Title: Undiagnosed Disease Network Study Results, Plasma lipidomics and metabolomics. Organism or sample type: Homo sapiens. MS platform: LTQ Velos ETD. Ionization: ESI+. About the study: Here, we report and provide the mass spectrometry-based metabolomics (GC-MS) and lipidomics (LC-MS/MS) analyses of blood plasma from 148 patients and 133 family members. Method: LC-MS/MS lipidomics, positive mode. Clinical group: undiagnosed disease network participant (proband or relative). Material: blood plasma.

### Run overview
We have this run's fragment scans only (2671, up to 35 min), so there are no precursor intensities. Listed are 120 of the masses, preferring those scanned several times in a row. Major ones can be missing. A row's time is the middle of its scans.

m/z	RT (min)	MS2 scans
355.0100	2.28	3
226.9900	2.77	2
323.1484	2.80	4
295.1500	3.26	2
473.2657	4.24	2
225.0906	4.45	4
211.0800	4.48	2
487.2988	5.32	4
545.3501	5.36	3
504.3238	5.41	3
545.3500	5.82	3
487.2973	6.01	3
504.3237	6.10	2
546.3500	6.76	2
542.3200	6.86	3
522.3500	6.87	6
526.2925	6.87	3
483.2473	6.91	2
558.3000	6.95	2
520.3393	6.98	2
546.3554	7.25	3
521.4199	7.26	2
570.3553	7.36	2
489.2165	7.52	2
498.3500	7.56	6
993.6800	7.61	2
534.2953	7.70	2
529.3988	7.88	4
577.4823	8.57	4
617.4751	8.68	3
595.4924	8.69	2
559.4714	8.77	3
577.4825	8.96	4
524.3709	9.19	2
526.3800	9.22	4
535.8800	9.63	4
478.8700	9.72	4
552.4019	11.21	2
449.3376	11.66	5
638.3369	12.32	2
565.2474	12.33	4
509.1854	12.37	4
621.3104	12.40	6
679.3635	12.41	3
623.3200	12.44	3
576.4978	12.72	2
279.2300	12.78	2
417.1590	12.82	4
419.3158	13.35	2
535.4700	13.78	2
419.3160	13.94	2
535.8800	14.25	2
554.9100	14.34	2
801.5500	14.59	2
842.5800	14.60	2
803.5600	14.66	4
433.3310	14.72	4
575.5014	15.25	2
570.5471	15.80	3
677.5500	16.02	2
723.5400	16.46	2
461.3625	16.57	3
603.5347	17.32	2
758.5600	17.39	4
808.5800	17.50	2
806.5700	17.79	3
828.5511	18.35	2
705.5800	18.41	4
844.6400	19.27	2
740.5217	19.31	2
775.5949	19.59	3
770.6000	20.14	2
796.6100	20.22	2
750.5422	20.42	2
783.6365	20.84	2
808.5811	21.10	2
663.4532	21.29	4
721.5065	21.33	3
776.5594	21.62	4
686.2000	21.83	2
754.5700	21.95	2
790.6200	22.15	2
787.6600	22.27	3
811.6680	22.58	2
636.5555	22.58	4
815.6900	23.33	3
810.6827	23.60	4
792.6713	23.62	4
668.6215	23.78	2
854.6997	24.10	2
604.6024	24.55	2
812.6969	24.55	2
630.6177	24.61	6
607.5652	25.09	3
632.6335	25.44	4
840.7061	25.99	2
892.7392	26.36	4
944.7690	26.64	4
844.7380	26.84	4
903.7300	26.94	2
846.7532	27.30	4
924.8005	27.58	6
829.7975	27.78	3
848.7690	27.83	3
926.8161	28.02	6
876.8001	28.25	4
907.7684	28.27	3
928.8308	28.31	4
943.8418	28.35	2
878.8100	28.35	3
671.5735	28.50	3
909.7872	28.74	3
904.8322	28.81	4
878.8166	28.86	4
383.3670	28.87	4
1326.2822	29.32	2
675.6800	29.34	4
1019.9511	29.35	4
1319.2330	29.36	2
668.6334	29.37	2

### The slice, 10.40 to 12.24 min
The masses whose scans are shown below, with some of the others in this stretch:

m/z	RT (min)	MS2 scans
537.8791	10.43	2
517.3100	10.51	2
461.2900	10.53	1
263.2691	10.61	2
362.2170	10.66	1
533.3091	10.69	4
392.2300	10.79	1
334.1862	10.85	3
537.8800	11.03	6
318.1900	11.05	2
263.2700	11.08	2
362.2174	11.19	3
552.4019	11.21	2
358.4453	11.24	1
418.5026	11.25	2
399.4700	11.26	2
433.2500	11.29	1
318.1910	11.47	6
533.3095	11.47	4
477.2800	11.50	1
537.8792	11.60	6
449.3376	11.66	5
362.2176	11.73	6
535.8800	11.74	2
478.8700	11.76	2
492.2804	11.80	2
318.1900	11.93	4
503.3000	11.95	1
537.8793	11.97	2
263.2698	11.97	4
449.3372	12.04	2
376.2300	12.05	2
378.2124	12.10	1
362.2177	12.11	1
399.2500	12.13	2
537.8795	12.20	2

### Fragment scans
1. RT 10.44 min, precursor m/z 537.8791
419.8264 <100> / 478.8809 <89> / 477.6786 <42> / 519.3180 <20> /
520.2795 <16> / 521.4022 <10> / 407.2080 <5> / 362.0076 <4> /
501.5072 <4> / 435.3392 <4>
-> Reads as inorganic or metal-containing ion. A better scan would help confirm this.

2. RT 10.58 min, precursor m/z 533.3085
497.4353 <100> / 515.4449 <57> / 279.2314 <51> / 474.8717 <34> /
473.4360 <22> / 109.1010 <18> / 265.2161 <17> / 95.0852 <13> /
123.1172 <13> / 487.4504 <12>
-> Tentative composition C30H45O8+. A better scan would help confirm this.

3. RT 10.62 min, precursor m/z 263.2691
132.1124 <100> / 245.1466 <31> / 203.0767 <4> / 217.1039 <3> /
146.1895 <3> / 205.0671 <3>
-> Tentative composition C14H35N2O2+. A better scan would help confirm this. Some main peaks are unassigned, so the spectrum may be mixed.

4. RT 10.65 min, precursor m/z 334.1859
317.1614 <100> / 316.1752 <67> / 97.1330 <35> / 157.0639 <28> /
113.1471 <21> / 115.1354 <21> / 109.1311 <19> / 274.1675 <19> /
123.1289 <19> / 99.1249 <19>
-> Losses from the precursor: H2O to 316.1752.

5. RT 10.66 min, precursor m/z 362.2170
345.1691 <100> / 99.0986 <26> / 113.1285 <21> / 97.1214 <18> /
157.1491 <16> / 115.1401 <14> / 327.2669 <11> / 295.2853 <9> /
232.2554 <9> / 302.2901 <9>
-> Composition C17H32NO7+; not identified further. A better scan would help confirm this.

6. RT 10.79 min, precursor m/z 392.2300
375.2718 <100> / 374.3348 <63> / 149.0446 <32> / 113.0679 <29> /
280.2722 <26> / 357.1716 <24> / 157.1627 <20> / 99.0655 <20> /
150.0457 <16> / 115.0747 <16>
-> Fragments with one fitting formula: 149.0446 C5H9O5+.

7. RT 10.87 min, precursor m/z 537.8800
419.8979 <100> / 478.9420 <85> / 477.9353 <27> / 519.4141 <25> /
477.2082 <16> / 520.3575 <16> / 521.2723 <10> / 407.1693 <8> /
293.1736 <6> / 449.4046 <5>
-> Reads as inorganic or metal-containing ion. A better scan would help confirm this.

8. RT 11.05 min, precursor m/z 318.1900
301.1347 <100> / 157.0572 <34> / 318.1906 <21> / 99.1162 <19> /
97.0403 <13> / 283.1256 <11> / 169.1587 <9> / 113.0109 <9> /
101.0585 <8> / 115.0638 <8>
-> Composition C15H28NO6+; not identified further. A better scan would help confirm this. Some main peaks are unassigned, so the spectrum may be mixed.

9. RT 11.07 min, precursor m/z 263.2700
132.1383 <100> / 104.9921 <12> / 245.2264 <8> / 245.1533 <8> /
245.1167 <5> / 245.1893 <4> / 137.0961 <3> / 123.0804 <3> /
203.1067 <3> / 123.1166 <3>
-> Tentative composition C14H35N2O2+.

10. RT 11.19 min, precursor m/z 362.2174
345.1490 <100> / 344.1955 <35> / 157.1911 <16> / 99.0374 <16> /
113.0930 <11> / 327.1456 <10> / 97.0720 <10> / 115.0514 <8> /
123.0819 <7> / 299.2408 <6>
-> Composition C17H32NO7+; not identified further. A better scan would help confirm this.

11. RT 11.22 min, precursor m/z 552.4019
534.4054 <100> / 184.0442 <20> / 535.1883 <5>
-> Tentative composition C28H59NO7P+. Some main peaks are unassigned, so the spectrum may be mixed.

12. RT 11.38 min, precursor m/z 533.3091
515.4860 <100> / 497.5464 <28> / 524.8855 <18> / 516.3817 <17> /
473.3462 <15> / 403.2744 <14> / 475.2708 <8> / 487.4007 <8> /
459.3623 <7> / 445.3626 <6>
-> Tentative composition C28H46NaO8+. A better scan would help confirm this.

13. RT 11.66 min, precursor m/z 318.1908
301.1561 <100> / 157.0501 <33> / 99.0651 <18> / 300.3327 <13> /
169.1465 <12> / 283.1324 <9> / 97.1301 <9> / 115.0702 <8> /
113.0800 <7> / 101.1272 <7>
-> Tentative composition C15H28NO6+. A better scan would help confirm this.

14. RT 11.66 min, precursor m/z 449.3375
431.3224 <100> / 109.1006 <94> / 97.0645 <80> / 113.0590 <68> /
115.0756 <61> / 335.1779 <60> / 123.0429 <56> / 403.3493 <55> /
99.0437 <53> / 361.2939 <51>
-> Tentative composition C26H45N2O4+. A better scan would help confirm this.

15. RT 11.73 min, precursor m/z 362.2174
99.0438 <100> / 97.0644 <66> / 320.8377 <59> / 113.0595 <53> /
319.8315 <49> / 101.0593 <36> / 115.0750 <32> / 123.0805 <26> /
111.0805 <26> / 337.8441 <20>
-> Ion C17H32NO7+, likely [M+NH4]+ of C17H28O7; structure open. A better scan would help confirm this.

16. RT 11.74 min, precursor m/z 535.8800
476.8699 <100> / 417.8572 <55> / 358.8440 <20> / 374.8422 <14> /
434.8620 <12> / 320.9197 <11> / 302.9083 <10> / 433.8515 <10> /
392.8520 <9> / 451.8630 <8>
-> Reads as inorganic or metal-containing ion.

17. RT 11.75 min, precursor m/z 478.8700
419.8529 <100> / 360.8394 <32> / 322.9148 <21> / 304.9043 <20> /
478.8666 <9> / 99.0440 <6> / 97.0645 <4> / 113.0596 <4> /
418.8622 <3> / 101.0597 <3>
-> Reads as inorganic or metal-containing ion.

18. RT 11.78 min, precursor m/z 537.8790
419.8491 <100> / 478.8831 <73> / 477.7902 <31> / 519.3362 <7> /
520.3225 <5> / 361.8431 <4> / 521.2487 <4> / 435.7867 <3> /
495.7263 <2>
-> Reads as inorganic or metal-containing ion. A better scan would help confirm this.

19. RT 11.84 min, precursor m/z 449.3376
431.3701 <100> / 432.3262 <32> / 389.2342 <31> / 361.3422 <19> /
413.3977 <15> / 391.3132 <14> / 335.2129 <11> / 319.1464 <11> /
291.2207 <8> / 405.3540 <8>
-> Tentative composition C26H45N2O4+. A better scan would help confirm this.

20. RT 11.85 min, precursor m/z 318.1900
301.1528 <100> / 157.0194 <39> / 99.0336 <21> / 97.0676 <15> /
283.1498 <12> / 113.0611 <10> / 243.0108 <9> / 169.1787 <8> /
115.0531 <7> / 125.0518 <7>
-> Composition C15H28NO6+; not identified further. A better scan would help confirm this.

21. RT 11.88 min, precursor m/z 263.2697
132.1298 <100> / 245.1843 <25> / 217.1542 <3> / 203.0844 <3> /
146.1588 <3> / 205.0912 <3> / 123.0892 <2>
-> Tentative composition C14H35N2O2+. A better scan would help confirm this. Some main peaks are unassigned, so the spectrum may be mixed.

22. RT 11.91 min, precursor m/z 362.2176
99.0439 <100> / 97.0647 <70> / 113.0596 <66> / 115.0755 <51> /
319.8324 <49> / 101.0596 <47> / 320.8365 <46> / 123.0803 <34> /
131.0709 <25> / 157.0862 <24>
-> Ion C17H32NO7+, likely [M+NH4]+ of C17H28O7; structure open. A better scan would help confirm this.

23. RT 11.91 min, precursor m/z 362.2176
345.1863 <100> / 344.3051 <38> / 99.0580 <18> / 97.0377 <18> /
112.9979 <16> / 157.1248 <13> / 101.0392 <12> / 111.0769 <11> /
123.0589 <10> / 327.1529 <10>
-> Tentative composition C17H32NO7+. A better scan would help confirm this.

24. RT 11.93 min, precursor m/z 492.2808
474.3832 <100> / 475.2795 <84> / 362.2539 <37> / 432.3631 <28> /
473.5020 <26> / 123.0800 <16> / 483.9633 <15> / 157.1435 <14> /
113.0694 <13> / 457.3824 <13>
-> Fragments with one fitting formula: 123.0800 C8H11O+.

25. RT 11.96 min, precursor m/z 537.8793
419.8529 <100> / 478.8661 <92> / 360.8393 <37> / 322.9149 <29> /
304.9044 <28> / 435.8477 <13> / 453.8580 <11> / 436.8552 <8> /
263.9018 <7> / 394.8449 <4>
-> Reads as inorganic or metal-containing ion.

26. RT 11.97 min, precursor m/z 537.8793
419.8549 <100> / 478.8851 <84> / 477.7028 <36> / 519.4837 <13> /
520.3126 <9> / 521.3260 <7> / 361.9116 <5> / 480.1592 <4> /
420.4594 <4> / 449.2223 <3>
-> Reads as inorganic or metal-containing ion. A better scan would help confirm this.

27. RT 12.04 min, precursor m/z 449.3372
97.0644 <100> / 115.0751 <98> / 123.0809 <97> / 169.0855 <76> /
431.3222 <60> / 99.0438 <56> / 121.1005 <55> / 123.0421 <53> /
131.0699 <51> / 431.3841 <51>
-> Tentative composition C26H45N2O4+.

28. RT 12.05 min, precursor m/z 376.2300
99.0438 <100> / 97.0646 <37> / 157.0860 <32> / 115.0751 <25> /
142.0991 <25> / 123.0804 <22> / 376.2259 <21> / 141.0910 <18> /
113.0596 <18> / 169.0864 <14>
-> Fragments with one fitting formula: 157.0860 C8H13O3+, 123.0804 C8H11O+, 115.0751 C6H11O2+, 99.0438 C5H7O2+, 97.0646 C6H9O+. Candidate ion formulas, none certain: C16H35NNaO7+, score 0.69. If right, neutral C16H35NO7, [M+Na]+.

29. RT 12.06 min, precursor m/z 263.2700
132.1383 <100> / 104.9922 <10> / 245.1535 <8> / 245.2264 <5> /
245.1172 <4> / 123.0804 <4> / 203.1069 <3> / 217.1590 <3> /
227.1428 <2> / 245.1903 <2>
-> Tentative composition C14H35N2O2+.

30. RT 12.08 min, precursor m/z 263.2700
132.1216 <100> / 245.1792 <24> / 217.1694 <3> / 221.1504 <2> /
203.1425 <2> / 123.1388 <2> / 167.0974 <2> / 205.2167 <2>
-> Tentative composition C14H35N2O2+. A better scan would help confirm this. Some main peaks are unassigned, so the spectrum may be mixed.

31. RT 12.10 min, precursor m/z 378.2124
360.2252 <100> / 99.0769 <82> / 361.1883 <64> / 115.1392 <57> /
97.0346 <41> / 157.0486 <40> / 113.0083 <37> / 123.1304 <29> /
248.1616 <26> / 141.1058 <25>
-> Unassigned.

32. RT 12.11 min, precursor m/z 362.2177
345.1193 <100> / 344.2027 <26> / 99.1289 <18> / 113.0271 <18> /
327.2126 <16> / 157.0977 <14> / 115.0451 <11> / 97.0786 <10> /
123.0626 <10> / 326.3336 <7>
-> Tentative composition C17H32NO7+. A better scan would help confirm this.

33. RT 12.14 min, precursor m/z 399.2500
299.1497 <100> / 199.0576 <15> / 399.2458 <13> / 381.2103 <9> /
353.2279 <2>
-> Composition C18H40O7P+; not identified further. A better scan would help confirm this. Some main peaks are unassigned, so the spectrum may be mixed.

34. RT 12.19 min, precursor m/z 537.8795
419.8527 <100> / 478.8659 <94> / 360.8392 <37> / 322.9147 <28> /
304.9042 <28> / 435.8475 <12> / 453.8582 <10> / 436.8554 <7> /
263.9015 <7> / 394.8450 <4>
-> Reads as inorganic or metal-containing ion.

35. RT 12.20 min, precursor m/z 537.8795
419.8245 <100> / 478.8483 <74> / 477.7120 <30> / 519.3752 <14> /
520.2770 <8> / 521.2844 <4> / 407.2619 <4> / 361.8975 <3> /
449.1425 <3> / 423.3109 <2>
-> Reads as inorganic or metal-containing ion. A better scan would help confirm this.

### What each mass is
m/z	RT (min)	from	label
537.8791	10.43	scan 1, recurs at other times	probably an inorganic or metal-containing ion (perhaps background, or a peak's tail)
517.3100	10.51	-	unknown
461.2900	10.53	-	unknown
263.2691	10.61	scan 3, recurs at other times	tentatively C14H35N2O2+ (the spectrum may be mixed) (perhaps background, or a peak's tail)
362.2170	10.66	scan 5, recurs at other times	probably C17H32NO7+ (perhaps background, or a peak's tail)
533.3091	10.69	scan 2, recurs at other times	tentatively C30H45O8+ (perhaps background, or a peak's tail)
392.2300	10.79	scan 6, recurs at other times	unknown (perhaps background, or a peak's tail)
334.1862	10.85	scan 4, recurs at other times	unknown (perhaps background, or a peak's tail)
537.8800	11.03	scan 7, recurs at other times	probably an inorganic or metal-containing ion (perhaps background, or a peak's tail)
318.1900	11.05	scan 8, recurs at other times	probably C15H28NO6+ (the spectrum may be mixed) (perhaps background, or a peak's tail)
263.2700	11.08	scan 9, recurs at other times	tentatively C14H35N2O2+ (perhaps background, or a peak's tail)
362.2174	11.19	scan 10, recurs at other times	probably C17H32NO7+ (perhaps background, or a peak's tail)
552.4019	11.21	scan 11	tentatively C28H59NO7P+ (the spectrum may be mixed)
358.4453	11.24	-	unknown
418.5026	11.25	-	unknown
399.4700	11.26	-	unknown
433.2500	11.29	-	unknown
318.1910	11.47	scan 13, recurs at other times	tentatively C15H28NO6+ (perhaps background, or a peak's tail)
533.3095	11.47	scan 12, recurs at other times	tentatively C28H46NaO8+ (perhaps background, or a peak's tail)
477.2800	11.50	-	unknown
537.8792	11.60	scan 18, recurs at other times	probably an inorganic or metal-containing ion (perhaps background, or a peak's tail)
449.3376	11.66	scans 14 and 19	tentatively C26H45N2O4+
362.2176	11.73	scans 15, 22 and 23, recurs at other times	probably C17H28O7 [M+NH4]+ (perhaps background, or a peak's tail)
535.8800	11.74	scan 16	probably an inorganic or metal-containing ion
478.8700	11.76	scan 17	probably an inorganic or metal-containing ion
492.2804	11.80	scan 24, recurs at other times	unknown (perhaps background, or a peak's tail)
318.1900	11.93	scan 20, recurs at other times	probably C15H28NO6+ (perhaps background, or a peak's tail)
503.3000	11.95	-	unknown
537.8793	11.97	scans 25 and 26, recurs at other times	probably an inorganic or metal-containing ion (perhaps background, or a peak's tail)
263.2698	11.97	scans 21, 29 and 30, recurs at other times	tentatively C14H35N2O2+ (the spectrum may be mixed) (perhaps background, or a peak's tail)
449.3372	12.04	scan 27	tentatively C26H45N2O4+
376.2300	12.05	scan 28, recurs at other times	unknown (perhaps background, or a peak's tail)
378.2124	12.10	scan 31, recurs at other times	unknown (perhaps background, or a peak's tail)
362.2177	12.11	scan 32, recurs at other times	tentatively C17H32NO7+ (perhaps background, or a peak's tail)
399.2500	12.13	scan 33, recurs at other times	probably C18H40O7P+ (the spectrum may be mixed) (perhaps background, or a peak's tail)
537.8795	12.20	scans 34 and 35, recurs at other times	probably an inorganic or metal-containing ion (perhaps background, or a peak's tail)